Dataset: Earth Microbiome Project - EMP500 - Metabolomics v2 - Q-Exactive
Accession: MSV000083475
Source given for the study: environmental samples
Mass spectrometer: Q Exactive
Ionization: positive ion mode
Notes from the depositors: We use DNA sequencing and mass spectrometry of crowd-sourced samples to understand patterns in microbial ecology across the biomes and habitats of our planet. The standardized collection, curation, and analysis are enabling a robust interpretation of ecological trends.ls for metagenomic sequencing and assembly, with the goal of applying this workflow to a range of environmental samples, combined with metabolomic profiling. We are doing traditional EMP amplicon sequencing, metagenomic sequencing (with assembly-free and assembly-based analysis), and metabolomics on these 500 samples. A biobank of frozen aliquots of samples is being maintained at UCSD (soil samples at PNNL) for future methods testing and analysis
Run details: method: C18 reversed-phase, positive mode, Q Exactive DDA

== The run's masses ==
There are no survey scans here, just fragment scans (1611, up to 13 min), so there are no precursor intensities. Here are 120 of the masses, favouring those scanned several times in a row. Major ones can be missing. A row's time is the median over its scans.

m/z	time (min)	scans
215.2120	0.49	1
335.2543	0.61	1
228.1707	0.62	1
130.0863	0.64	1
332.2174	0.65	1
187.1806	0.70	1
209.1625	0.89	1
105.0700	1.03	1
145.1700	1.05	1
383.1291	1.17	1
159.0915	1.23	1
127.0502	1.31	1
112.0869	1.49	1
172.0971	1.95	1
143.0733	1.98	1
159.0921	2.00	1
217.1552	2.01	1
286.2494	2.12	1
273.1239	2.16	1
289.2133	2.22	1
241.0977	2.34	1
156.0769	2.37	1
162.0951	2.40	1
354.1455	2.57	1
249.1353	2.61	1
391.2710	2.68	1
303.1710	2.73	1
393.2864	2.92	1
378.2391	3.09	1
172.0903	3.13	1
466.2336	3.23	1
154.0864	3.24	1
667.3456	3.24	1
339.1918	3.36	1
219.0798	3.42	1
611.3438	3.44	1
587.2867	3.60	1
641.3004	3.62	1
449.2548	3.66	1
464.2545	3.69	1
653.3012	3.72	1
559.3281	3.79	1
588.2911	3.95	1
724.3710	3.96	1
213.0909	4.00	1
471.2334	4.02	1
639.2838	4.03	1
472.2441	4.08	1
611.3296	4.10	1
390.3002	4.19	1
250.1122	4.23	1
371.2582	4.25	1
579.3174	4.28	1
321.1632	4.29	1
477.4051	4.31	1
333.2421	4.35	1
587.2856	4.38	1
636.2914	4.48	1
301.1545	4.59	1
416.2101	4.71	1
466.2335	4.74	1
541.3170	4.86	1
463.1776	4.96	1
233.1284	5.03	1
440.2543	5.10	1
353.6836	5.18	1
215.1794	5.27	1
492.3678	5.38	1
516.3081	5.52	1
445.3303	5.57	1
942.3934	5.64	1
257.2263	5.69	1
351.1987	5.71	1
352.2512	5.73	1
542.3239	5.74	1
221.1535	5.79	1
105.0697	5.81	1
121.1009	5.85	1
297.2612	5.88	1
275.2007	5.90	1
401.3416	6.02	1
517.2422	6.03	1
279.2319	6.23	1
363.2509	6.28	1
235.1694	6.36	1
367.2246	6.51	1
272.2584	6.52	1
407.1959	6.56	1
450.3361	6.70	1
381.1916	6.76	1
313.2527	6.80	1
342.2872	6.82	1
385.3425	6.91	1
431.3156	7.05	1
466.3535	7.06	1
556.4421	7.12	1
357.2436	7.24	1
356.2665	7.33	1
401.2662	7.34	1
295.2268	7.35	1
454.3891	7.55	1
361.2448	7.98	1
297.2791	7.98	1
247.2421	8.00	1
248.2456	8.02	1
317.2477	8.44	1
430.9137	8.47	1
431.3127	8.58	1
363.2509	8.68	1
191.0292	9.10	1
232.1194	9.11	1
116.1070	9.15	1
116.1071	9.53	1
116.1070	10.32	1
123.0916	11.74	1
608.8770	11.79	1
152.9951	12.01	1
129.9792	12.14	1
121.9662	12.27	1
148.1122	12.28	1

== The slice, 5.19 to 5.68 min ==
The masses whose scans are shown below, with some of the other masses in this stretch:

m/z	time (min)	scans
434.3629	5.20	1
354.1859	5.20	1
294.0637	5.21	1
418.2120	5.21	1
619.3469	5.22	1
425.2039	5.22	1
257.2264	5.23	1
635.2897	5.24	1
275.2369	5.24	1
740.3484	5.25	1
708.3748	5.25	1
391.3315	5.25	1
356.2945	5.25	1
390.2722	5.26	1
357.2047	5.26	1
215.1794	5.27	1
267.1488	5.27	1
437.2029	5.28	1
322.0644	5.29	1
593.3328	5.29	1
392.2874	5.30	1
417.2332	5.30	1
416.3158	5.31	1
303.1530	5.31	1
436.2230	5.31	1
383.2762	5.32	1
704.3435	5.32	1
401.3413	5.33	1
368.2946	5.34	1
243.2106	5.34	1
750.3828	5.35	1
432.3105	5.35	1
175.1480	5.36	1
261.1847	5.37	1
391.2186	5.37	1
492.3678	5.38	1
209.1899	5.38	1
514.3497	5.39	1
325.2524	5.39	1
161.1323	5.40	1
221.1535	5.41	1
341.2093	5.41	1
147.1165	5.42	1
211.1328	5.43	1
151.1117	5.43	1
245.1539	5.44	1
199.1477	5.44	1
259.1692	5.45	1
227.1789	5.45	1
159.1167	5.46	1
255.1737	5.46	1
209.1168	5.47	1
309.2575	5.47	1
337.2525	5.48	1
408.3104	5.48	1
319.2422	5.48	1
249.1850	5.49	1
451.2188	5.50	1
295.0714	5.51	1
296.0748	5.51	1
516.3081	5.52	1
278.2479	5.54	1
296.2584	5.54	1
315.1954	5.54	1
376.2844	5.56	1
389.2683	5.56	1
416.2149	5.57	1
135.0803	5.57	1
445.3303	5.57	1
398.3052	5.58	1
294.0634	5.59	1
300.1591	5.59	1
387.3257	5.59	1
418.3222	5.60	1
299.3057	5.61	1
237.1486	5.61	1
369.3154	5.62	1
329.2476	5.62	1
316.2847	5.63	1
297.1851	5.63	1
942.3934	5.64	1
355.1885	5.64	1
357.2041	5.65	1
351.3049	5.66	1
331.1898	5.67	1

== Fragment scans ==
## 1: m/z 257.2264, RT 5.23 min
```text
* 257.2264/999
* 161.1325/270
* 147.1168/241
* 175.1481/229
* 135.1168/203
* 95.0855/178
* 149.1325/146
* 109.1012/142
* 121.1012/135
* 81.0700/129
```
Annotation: Composition C19H29+; not identified further. Estimated probability 1.00.
Assigned peaks: 81.0700 C6H9+ (C13H20 lost); 95.0855 C7H11+ (C12H18 lost); 109.1012 C8H13+ (C11H16 lost); 121.1012 C9H13+ (C10H16 lost); 135.1168 C10H15+ (C9H14 lost); 147.1168 C11H15+ (C8H14 lost); 149.1325 C11H17+ (C8H12 lost); 161.1325 C12H17+ (C7H12 lost); 175.1481 C13H19+ (C6H10 lost); 257.2264 C19H29+ (precursor)

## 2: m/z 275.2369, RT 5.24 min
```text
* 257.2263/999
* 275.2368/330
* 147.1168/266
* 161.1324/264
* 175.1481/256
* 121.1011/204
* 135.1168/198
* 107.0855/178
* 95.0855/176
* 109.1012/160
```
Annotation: Composition C19H31O+; not identified further. Estimated probability 1.00.
Assigned peaks: 95.0855 C7H11+ (C12H20O lost); 107.0855 C8H11+ (C11H20O lost); 109.1012 C8H13+ (C11H18O lost); 121.1011 C9H13+ (C10H18O lost); 135.1168 C10H15+ (C9H16O lost); 147.1168 C11H15+ (C8H16O lost); 161.1324 C12H17+ (C7H14O lost); 175.1481 C13H19+ (C6H12O lost); 257.2263 C19H29+ (H2O lost); 275.2368 C19H31O+ (precursor)

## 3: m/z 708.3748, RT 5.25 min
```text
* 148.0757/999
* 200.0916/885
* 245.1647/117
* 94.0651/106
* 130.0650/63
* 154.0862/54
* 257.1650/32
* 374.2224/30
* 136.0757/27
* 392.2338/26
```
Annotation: By mass alone: 154.0862 C8H12NO2+, 130.0650 C9H8N+, 94.0651 C6H8N+.

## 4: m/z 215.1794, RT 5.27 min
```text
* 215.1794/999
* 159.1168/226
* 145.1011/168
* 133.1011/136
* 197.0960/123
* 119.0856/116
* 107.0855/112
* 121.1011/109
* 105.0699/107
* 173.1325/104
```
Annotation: Composition C16H23+; not identified further. Estimated probability 1.00.
Assigned peaks: 105.0699 C8H9+ (C8H14 lost); 107.0855 C8H11+ (C8H12 lost); 119.0856 C9H11+ (C7H12 lost); 121.1011 C9H13+ (C7H10 lost); 133.1011 C10H13+ (C6H10 lost); 145.1011 C11H13+ (C5H10 lost); 159.1168 C12H15+ (C4H8 lost); 173.1325 C13H17+ (C3H6 lost); 215.1794 C16H23+ (precursor)

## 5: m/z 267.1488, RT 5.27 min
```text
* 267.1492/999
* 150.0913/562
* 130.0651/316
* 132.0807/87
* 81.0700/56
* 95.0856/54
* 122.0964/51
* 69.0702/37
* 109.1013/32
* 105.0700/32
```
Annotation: Composition C17H19N2O+; not identified further. Estimated probability 0.92.
Assigned peaks: 69.0702 C5H9+ (C12H10N2O lost); 81.0700 C6H9+ (C11H10N2O lost); 95.0856 C7H11+ (C10H8N2O lost); 105.0700 C8H9+ (C9H10N2O lost); 109.1013 C8H13+ (C9H6N2O lost); 122.0964 C8H12N+ (C9H7NO lost); 130.0651 C9H8N+ (C8H11NO lost); 132.0807 C9H10N+ (C8H9NO lost); 150.0913 C9H12NO+ (C8H7N lost); 267.1492 C17H19N2O+ (precursor)

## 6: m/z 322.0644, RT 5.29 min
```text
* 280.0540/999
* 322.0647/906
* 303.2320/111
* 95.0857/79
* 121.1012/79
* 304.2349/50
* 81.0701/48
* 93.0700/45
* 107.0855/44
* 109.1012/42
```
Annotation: Precursor loses C2H2O to 280.0540. By mass alone: 121.1012 C9H13+, 95.0857 C7H11+.

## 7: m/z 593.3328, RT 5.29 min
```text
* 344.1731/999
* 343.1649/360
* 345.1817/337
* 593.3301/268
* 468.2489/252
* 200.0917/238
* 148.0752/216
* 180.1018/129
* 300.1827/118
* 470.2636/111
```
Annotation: C33H45N4O6+; most likely C33H44N4O6 as [M+H]+. No structure assigned. Estimated probability 0.88. Likely class: Tetrapyrroles and derivatives.
Candidates for C33H44N4O6 [M+H]+, with the chance of each: Urobilinogen, CCC1=C(C)C(Cc2[nH]c(Cc3[nH]c(CC4NC(=O)C(C)=C4CC)c(C)c3CCC(=O)O)c(CCC(=O)O)c2C)NC1=O 0.46; not listed 0.54
Assigned peaks: 148.0752 C9H10NO+; 180.1018 C10H14NO2+; 200.0917 C9H14NO4+; 300.1827 C18H24N2O2+•; 343.1649 C19H23N2O4+; 344.1731 C19H24N2O4+•; 345.1817 C19H25N2O4+; 468.2489 C26H34N3O5+ (C7H11NO lost); 470.2636 C26H36N3O5+ (C7H9NO lost); 593.3301 C33H45N4O6+ (precursor)

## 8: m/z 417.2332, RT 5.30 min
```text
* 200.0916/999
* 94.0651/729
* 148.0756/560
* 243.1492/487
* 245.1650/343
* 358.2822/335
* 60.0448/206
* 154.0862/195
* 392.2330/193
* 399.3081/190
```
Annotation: By mass alone: 154.0862 C8H12NO2+, 94.0651 C6H8N+, 60.0448 C2H6NO+.

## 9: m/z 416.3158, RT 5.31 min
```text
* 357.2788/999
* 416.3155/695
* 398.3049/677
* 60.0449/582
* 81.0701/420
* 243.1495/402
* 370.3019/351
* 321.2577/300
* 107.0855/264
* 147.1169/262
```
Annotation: Composition C26H42NO3+; not identified further. Estimated probability 0.99.
Assigned peaks: 60.0449 C2H6NO+; 81.0701 C6H9+; 107.0855 C8H11+; 147.1169 C11H15+; 321.2577 C24H33+; 357.2788 C24H37O2+ (C2H5NO lost); 398.3049 C26H40NO2+ (H2O lost); 416.3155 C26H42NO3+ (precursor)

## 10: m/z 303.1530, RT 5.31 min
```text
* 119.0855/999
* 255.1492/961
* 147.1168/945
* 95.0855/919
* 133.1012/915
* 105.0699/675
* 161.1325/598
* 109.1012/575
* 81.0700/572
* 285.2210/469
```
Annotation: Candidate ion formulas, none certain: C17H23N2OS+, score 0.40. Precursor loses CH4S to 255.1492. By mass alone: 161.1325 C12H17+, 147.1168 C11H15+, 133.1012 C10H13+, 119.0855 C9H11+, 109.1012 C8H13+, 105.0699 C8H9+, 95.0855 C7H11+, 81.0700 C6H9+.

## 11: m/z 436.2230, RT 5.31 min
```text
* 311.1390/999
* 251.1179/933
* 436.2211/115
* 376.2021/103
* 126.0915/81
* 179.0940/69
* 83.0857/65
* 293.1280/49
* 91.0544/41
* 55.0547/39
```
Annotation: Ion formula probably C25H30N3O4+. Estimated probability 0.87.
Assigned peaks: 83.0857 C6H11+; 91.0544 C7H7+; 126.0915 C7H12NO+; 251.1179 C16H15N2O+ (C9H15NO3 lost); 293.1280 C18H17N2O2+ (C7H13NO2 lost); 311.1390 C18H19N2O3+ (C7H11NO lost); 376.2021 C23H26N3O2+ (C2H4O2 lost); 436.2211 C25H30N3O4+ (precursor)

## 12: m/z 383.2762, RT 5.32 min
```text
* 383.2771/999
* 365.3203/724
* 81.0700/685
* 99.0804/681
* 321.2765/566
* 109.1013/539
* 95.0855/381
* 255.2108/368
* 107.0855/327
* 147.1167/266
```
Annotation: By mass alone: 147.1167 C11H15+, 109.1013 C8H13+, 107.0855 C8H11+, 99.0804 C6H11O+, 95.0855 C7H11+, 81.0700 C6H9+.

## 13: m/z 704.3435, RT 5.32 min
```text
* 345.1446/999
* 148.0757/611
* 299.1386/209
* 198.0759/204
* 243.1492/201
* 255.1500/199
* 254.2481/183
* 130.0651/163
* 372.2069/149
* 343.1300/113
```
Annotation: By mass alone: 130.0651 C9H8N+. Often a marker: 130.0651 (indole methylene); isomers are possible.

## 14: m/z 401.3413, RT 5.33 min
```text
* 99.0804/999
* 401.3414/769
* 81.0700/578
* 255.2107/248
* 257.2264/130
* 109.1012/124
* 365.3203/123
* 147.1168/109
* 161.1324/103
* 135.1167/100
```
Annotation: Composition C27H45O2+; not identified further. Estimated probability 1.00.
Assigned peaks: 81.0700 C6H9+; 99.0804 C6H11O+; 109.1012 C8H13+; 135.1167 C10H15+; 147.1168 C11H15+; 161.1324 C12H17+; 255.2107 C19H27+ (C8H18O2 lost); 257.2264 C19H29+ (C8H16O2 lost); 365.3203 C27H41+ (2 H2O lost); 401.3414 C27H45O2+ (precursor)

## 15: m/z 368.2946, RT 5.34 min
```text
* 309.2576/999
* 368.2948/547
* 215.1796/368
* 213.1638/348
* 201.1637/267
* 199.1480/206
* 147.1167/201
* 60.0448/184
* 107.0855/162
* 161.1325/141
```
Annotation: Ion formula probably C25H38NO+. Estimated probability 0.69.
Assigned peaks: 60.0448 C2H6NO+; 107.0855 C8H11+; 147.1167 C11H15+; 161.1325 C12H17+; 199.1480 C15H19+ (C10H19NO lost); 201.1637 C15H21+ (C10H17NO lost); 213.1638 C16H21+ (C9H17NO lost); 215.1796 C16H23+ (C9H15NO lost); 309.2576 C23H33+ (C2H5NO lost); 368.2948 C25H38NO+ (precursor)

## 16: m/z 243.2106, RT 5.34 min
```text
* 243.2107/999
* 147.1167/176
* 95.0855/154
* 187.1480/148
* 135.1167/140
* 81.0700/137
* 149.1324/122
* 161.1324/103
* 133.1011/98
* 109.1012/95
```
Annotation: Composition C18H27+; not identified further. Estimated probability 1.00.
Assigned peaks: 81.0700 C6H9+ (C12H18 lost); 95.0855 C7H11+ (C11H16 lost); 109.1012 C8H13+ (C10H14 lost); 133.1011 C10H13+ (C8H14 lost); 135.1167 C10H15+ (C8H12 lost); 147.1167 C11H15+ (C7H12 lost); 149.1324 C11H17+ (C7H10 lost); 161.1324 C12H17+ (C6H10 lost); 187.1480 C14H19+ (C4H8 lost); 243.2107 C18H27+ (precursor)

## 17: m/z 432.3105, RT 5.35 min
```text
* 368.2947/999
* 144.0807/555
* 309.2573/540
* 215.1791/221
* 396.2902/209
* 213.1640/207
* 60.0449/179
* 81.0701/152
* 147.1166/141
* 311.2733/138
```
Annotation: Composition C26H42NO4+; not identified further. Estimated probability 0.99.
Assigned peaks: 60.0449 C2H6NO+; 81.0701 C6H9+; 144.0807 C10H10N+; 147.1166 C11H15+; 213.1640 C16H21+; 215.1791 C16H23+; 309.2573 C23H33+ (C3H9NO4 lost); 311.2733 C23H35+ (C3H7NO4 lost); 368.2947 C25H38NO+ (CH2O2 + H2O lost); 396.2902 C26H38NO2+ (2 H2O lost)

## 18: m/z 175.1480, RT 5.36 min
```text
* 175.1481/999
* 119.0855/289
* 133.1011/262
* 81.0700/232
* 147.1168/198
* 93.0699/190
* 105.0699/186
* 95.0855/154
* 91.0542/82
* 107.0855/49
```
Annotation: Composition C13H19+; not identified further. Estimated probability 1.00.
Assigned peaks: 81.0700 C6H9+ (C7H10 lost); 91.0542 C7H7+ (C6H12 lost); 93.0699 C7H9+ (C6H10 lost); 95.0855 C7H11+ (C6H8 lost); 105.0699 C8H9+ (C5H10 lost); 107.0855 C8H11+ (C5H8 lost); 119.0855 C9H11+ (C4H8 lost); 133.1011 C10H13+ (C3H6 lost); 147.1168 C11H15+ (C2H4 lost); 175.1481 C13H19+ (precursor)

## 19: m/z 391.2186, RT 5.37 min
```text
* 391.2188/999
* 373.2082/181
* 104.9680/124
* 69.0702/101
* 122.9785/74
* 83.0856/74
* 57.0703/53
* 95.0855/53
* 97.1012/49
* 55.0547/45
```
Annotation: Precursor loses H2O to 373.2082. By mass alone: 97.1012 C7H13+, 95.0855 C7H11+, 83.0856 C6H11+, 69.0702 C5H9+, 57.0703 C4H9+, 55.0547 C4H7+.

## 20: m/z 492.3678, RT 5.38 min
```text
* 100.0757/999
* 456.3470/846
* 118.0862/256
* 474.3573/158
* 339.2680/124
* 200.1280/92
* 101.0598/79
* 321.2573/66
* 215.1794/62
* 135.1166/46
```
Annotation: [M+H]+ of C29H49NO5; probably Val-DCA, CC(C)C(NC(=O)CCC(C)C1CCC2C3CCC4CC(O)CCC4(C)C3CC(O)C12C)C(=O)O or a near isomer. Estimated probability 0.72.
Assigned peaks: 100.0757 C5H10NO+; 101.0598 C5H9O2+; 118.0862 C5H12NO2+; 135.1166 C10H15+; 200.1280 C10H18NO3+; 215.1794 C16H23+; 456.3470 C29H46NO3+ (2 H2O lost); 474.3573 C29H48NO4+ (H2O lost)

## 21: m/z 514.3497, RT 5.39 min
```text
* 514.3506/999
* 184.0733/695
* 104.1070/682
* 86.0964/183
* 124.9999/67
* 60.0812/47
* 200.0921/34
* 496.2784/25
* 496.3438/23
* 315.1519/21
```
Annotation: Elutes with scan 20, and the two masses fit one molecule, C29H49NO5, as [M+H]+ there and [M+Na]+ here. Without that clue: Ion formula probably C24H53NO8P+. This ion alone may not settle the call. Estimated probability 0.71.
Assigned peaks: 60.0812 C3H10N+; 86.0964 C5H12N+; 104.1070 C5H14NO+; 124.9999 C2H6O4P+; 184.0733 C5H15NO4P+; 200.0921 C9H14NO4+; 514.3506 C24H53NO8P+ (precursor)

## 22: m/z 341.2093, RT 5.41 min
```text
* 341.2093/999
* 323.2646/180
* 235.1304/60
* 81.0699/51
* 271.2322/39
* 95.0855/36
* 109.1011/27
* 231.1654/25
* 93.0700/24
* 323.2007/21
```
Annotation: Composition C20H30NaO3+; not identified further. This ion alone may not settle the call. Estimated probability 0.90.
Assigned peaks: 81.0699 C6H9+; 93.0700 C7H9+; 95.0855 C7H11+; 109.1011 C8H13+; 235.1304 C12H20NaO3+ (C8H10 lost); 341.2093 C20H30NaO3+ (precursor)

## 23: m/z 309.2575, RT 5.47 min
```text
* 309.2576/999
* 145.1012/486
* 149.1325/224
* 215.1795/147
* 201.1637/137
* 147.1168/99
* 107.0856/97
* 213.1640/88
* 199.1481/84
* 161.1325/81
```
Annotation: Candidate ion formulas, none certain: C23H33+, score 0.89. Under C23H33+: fragment formulas: 215.1795 C16H23+, 213.1640 C16H21+, 201.1637 C15H21+, 199.1481 C15H19+, 161.1325 C12H17+, 149.1325 C11H17+, 147.1168 C11H15+, 145.1012 C11H13+, 107.0856 C8H11+.

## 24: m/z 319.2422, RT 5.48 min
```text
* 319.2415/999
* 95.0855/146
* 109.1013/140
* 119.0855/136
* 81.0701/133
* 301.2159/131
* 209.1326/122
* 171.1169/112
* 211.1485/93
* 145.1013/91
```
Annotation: Ion formula probably C24H31+. This ion alone may not settle the call. Estimated probability 0.87.
Assigned peaks: 81.0701 C6H9+; 95.0855 C7H11+; 109.1013 C8H13+; 119.0855 C9H11+; 145.1013 C11H13+ (C13H18 lost); 171.1169 C13H15+ (C11H16 lost); 209.1326 C16H17+ (C8H14 lost); 211.1485 C16H19+ (C8H12 lost); 319.2415 C24H31+ (precursor)

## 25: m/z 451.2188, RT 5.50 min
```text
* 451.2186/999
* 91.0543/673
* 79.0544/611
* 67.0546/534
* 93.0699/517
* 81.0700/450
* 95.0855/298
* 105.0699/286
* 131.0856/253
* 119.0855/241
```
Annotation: Candidate ion formulas, none certain: C20H35O11+, score 0.37. By mass alone: 131.0856 C10H11+, 119.0855 C9H11+, 105.0699 C8H9+, 95.0855 C7H11+, 93.0699 C7H9+, 91.0543 C7H7+, 81.0700 C6H9+, 79.0544 C6H7+, 67.0546 C5H7+. Often a marker: 91.0543 (benzyl or tropylium); isomers are possible.

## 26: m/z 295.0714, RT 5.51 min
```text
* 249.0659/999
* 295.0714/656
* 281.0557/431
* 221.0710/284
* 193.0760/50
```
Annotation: Composition C16H11N2O4+; not identified further. Estimated probability 0.99.
Assigned peaks: 193.0760 C13H9N2+ (C3H2O4 lost); 221.0710 C14H9N2O+ (C2H2O3 lost); 249.0659 C15H9N2O2+ (CH2O2 lost); 281.0557 C15H9N2O4+ (CH2 lost); 295.0714 C16H11N2O4+ (precursor)

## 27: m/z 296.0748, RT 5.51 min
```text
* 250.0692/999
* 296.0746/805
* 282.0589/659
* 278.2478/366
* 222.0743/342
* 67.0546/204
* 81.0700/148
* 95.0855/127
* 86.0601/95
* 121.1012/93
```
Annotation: Composition C16H11N2O4+; not identified further. What was isolated is the M+1 isotope of that ion.

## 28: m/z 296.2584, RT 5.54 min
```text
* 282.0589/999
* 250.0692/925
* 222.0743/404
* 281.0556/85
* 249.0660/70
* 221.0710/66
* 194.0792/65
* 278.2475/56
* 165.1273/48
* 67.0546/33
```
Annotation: Composition C18H34NO2+; not identified further. A better scan would help confirm this. Some main peaks are unassigned, so the spectrum may be mixed.

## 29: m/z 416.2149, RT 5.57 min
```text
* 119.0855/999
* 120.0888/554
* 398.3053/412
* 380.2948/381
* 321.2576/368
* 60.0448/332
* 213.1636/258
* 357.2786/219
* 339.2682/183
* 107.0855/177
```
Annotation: By mass alone: 119.0855 C9H11+, 107.0855 C8H11+, 60.0448 C2H6NO+.

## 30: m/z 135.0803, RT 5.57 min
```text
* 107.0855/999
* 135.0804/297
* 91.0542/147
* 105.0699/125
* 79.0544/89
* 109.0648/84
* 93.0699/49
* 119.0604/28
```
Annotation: Composition C9H11O+; not identified further. Estimated probability 1.00. Likely class: Benzene and substituted derivatives.
Assigned peaks: 79.0544 C6H7+ (C3H4O lost); 91.0542 C7H7+ (C2H4O lost); 93.0699 C7H9+ (C2H2O lost); 105.0699 C8H9+ (CH2O lost); 107.0855 C8H11+ (CO lost); 109.0648 C7H9O+ (C2H2 lost); 135.0804 C9H11O+ (precursor)

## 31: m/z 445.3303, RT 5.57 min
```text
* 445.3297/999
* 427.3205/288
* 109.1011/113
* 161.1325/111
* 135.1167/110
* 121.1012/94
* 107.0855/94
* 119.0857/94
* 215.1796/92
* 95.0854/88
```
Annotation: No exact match. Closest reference: Methyl Deoxycholate, COC(=O)CCC(C)C1CCC2C3CCC4CC(O)CCC4(C)C3CC(O)C12C ([M+H-H2O]+ 389.3050), shifted by +56.0262 (+C3H4O). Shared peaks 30, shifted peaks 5. Ion formula C28H45O4+. The scaffold is a hypothesis.
Assigned peaks: 95.0854 C7H11+; 107.0855 C8H11+; 109.1011 C8H13+; 119.0857 C9H11+; 121.1012 C9H13+; 135.1167 C10H15+; 161.1325 C12H17+; 215.1796 C16H23+; 427.3205 C28H43O3+ (H2O lost); 445.3297 C28H45O4+ (precursor)

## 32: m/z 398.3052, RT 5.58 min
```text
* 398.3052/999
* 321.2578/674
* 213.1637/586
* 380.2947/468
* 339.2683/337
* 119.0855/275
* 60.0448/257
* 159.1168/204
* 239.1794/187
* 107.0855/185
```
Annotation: Level 3: related to the [M+H-2H2O]+ ion of Ala-DCA, CC(NC(=O)CCC(C)C1CCC2C3CCC4CC(O)CCC4(C)C3CC(O)C12C)C(=O)O, with -CH2O (-30.0106 Da). 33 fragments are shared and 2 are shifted. That gives C26H40NO2+. Treat the relationship as a lead only.
Assigned peaks: 60.0448 C2H6NO+; 107.0855 C8H11+; 119.0855 C9H11+; 159.1168 C12H15+; 213.1637 C16H21+ (C10H19NO2 lost); 239.1794 C18H23+ (C8H17NO2 lost); 321.2578 C24H33+ (C2H7NO2 lost); 339.2683 C24H35O+ (C2H5NO lost); 398.3052 C26H40NO2+ (precursor)

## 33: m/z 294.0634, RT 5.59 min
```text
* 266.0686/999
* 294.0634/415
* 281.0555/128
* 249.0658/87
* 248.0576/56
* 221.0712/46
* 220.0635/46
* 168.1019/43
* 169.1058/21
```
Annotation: Candidate ion formulas, none certain: C13H13ClN3O3+, score 0.12. Precursor loses CO to 266.0686.

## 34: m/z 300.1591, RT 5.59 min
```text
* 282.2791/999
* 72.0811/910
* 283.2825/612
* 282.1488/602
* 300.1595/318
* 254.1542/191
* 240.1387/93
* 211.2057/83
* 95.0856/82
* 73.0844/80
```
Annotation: Ion formula probably C18H22NO3+. Estimated probability 0.55.
Assigned peaks: 72.0811 C4H10N+; 95.0856 C7H11+; 240.1387 C16H18NO+ (C2H4O2 lost); 254.1542 C17H20NO+ (CH2O2 lost); 282.1488 C18H20NO2+ (H2O lost); 300.1595 C18H22NO3+ (precursor)

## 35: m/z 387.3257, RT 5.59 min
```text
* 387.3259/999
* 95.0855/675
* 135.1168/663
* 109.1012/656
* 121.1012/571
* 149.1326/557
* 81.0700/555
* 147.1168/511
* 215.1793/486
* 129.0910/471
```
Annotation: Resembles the [M+H-H2O]+ spectrum of 24(S)-hydroxycholesterol (CC(C)C(O)CCC(C)C1CCC2C3CC=C4CC(O)CCC4(C)C3CCC12C, m/z 385.3465); the precursor differs by +O -CH2. (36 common, 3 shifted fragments) Ion formula C26H43O2+.
Assigned peaks: 81.0700 C6H9+; 95.0855 C7H11+; 109.1012 C8H13+; 121.1012 C9H13+; 129.0910 C7H13O2+; 135.1168 C10H15+; 147.1168 C11H15+; 149.1326 C11H17+; 215.1793 C16H23+ (C10H20O2 lost); 387.3259 C26H43O2+ (precursor)

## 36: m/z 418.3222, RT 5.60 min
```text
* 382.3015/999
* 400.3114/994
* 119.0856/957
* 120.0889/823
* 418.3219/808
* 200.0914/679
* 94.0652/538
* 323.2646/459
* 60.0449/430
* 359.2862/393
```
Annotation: Precursor loses H2O to 400.3114, 2 H2O to 382.3015. By mass alone: 119.0856 C9H11+, 94.0652 C6H8N+, 60.0449 C2H6NO+.

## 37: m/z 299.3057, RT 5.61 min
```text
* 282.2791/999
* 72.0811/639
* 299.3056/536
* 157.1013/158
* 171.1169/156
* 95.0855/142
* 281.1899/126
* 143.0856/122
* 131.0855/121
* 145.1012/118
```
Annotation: C18H39N2O+; most likely C18H38N2O as [M+H]+. No structure assigned. Estimated probability 0.99.
Assigned peaks: 72.0811 C4H10N+; 95.0855 C7H11+; 282.2791 C18H36NO+ (NH3 lost); 299.3056 C18H39N2O+ (precursor)

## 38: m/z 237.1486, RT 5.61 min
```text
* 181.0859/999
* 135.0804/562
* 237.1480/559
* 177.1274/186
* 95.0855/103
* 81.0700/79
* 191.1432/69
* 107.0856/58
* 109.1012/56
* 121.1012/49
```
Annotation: Composition C14H21O3+; not identified further. Estimated probability 0.99.
Assigned peaks: 81.0700 C6H9+ (C8H12O3 lost); 95.0855 C7H11+ (C7H10O3 lost); 107.0856 C8H11+ (C6H10O3 lost); 109.1012 C8H13+ (C6H8O3 lost); 121.1012 C9H13+ (C5H8O3 lost); 135.0804 C9H11O+ (C5H10O2 lost); 177.1274 C12H17O+ (C2H4O2 lost); 181.0859 C10H13O3+ (C4H8 lost); 191.1432 C13H19O+ (CH2O2 lost); 237.1480 C14H21O3+ (precursor)

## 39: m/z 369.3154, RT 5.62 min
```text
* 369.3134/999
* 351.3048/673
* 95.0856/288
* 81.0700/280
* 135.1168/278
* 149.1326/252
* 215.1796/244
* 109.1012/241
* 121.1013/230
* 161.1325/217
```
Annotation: Level 3: related to the [M+H-2H2O]+ ion of Lithocholic acid, CC(CCC(=O)O)C1CCC2C3CCC4CC(O)CCC4(C)C3CCC12C, with +C2H4 (+28.0313 Da). (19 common, 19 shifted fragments) Ion formula C26H41O+. The formula is firmer than the structure.
Assigned peaks: 81.0700 C6H9+; 95.0856 C7H11+; 109.1012 C8H13+; 121.1013 C9H13+; 135.1168 C10H15+; 149.1326 C11H17+; 161.1325 C12H17+; 215.1796 C16H23+ (C10H18O lost); 351.3048 C26H39+ (H2O lost); 369.3134 C26H41O+ (precursor)

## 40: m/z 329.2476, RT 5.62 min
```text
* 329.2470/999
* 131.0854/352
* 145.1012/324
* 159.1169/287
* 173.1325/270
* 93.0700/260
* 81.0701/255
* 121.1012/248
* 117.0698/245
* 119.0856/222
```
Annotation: Composition C22H33O2+; not identified further. Estimated probability 1.00.
Assigned peaks: 81.0701 C6H9+; 93.0700 C7H9+; 117.0698 C9H9+; 119.0856 C9H11+; 121.1012 C9H13+; 131.0854 C10H11+ (C12H22O2 lost); 145.1012 C11H13+ (C11H20O2 lost); 159.1169 C12H15+ (C10H18O2 lost); 173.1325 C13H17+ (C9H16O2 lost); 329.2470 C22H33O2+ (precursor)

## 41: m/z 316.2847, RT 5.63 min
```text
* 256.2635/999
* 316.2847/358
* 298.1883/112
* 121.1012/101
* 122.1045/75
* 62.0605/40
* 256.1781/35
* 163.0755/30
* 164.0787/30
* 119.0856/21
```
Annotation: Composition C18H38NO3+; not identified further. Estimated probability 0.98.
Assigned peaks: 121.1012 C9H13+; 256.2635 C16H34NO+ (C2H4O2 lost); 316.2847 C18H38NO3+ (precursor)

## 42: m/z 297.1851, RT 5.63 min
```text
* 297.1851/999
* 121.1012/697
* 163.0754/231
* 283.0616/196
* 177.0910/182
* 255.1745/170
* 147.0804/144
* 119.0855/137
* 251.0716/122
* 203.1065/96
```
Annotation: Composition C20H25O2+; not identified further. Estimated probability 0.96.
Assigned peaks: 119.0855 C9H11+ (C11H14O2 lost); 121.1012 C9H13+ (C11H12O2 lost); 147.0804 C10H11O+ (C10H14O lost); 163.0754 C10H11O2+ (C10H14 lost); 177.0910 C11H13O2+ (C9H12 lost); 203.1065 C13H15O2+ (C7H10 lost); 255.1745 C18H23O+ (C2H2O lost); 297.1851 C20H25O2+ (precursor)

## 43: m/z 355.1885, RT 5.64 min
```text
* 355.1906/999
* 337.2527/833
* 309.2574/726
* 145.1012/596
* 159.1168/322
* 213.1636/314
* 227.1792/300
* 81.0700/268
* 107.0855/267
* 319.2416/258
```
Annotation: Composition C20H28NaO4+; not identified further. This ion alone may not settle the call. Estimated probability 0.91.
Assigned peaks: 81.0700 C6H9+; 107.0855 C8H11+; 145.1012 C11H13+; 159.1168 C12H15+ (C8H13NaO4 lost); 213.1636 C16H21+ (C4H7NaO4 lost); 227.1792 C17H23+ (C3H5NaO4 lost); 355.1906 C20H28NaO4+ (precursor)

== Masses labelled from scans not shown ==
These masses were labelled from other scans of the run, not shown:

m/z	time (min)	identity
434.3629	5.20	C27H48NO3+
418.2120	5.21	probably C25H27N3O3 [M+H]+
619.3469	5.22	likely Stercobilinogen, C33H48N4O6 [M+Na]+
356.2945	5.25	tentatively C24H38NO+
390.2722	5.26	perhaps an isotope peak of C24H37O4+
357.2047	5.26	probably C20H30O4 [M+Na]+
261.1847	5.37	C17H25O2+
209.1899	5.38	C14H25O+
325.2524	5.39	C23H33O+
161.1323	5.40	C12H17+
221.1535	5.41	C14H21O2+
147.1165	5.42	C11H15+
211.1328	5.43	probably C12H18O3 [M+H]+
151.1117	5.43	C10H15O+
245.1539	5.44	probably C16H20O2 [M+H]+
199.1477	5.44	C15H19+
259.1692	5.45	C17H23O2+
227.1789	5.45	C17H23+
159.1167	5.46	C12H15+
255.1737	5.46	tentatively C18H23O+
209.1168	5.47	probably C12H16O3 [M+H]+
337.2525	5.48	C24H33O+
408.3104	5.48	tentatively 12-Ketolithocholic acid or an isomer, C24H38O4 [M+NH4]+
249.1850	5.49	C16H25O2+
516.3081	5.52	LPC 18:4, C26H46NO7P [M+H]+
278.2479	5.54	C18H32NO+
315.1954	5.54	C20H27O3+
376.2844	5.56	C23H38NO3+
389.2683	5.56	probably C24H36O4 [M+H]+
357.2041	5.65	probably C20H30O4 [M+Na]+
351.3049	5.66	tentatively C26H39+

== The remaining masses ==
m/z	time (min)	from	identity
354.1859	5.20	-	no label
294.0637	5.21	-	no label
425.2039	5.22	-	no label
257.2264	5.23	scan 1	C19H29+
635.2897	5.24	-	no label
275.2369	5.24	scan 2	C19H31O+
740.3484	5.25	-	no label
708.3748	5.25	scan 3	no label
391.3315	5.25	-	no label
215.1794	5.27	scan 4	C16H23+
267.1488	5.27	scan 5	C17H19N2O+
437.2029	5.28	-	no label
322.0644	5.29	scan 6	no label
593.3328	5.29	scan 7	probably C33H44N4O6 [M+H]+
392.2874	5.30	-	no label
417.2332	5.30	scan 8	no label
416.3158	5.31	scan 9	C26H42NO3+
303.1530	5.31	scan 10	no label
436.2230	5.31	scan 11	tentatively C25H30N3O4+
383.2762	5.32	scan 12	no label
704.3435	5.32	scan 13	no label
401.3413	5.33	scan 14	C27H45O2+
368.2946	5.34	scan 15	tentatively C25H38NO+
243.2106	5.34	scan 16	C18H27+
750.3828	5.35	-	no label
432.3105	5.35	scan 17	C26H42NO4+
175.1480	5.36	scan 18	C13H19+
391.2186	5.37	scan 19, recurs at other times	no label (perhaps background, or a peak's tail)
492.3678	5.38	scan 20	likely Val-DCA or an isomer, C29H49NO5 [M+H]+
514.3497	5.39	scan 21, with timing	tentatively C24H53NO8P+, though it may just be [M+Na]+ of the molecule that gives 492.3678 (likely Val-DCA or an isomer)
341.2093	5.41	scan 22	probably C20H30NaO3+
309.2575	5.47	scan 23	no label
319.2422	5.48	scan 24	tentatively C24H31+
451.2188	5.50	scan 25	no label
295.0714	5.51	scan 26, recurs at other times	C16H11N2O4+ (perhaps background, or a peak's tail)
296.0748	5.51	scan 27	perhaps an isotope peak of C16H11N2O4+
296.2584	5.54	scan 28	probably C18H34NO2+ (the spectrum may be mixed)
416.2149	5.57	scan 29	no label
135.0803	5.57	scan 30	C9H11O+
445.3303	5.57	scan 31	C28H45O4+
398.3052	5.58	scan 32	C26H40NO2+
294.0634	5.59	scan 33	no label
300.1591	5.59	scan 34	tentatively C18H22NO3+
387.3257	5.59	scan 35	C26H43O2+
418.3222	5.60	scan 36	no label
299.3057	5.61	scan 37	probably C18H38N2O [M+H]+
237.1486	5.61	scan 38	C14H21O3+
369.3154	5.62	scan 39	C26H41O+
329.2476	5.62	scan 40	C22H33O2+
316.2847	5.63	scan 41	C18H38NO3+
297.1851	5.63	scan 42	C20H25O2+
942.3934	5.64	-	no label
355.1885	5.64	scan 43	probably C20H28NaO4+
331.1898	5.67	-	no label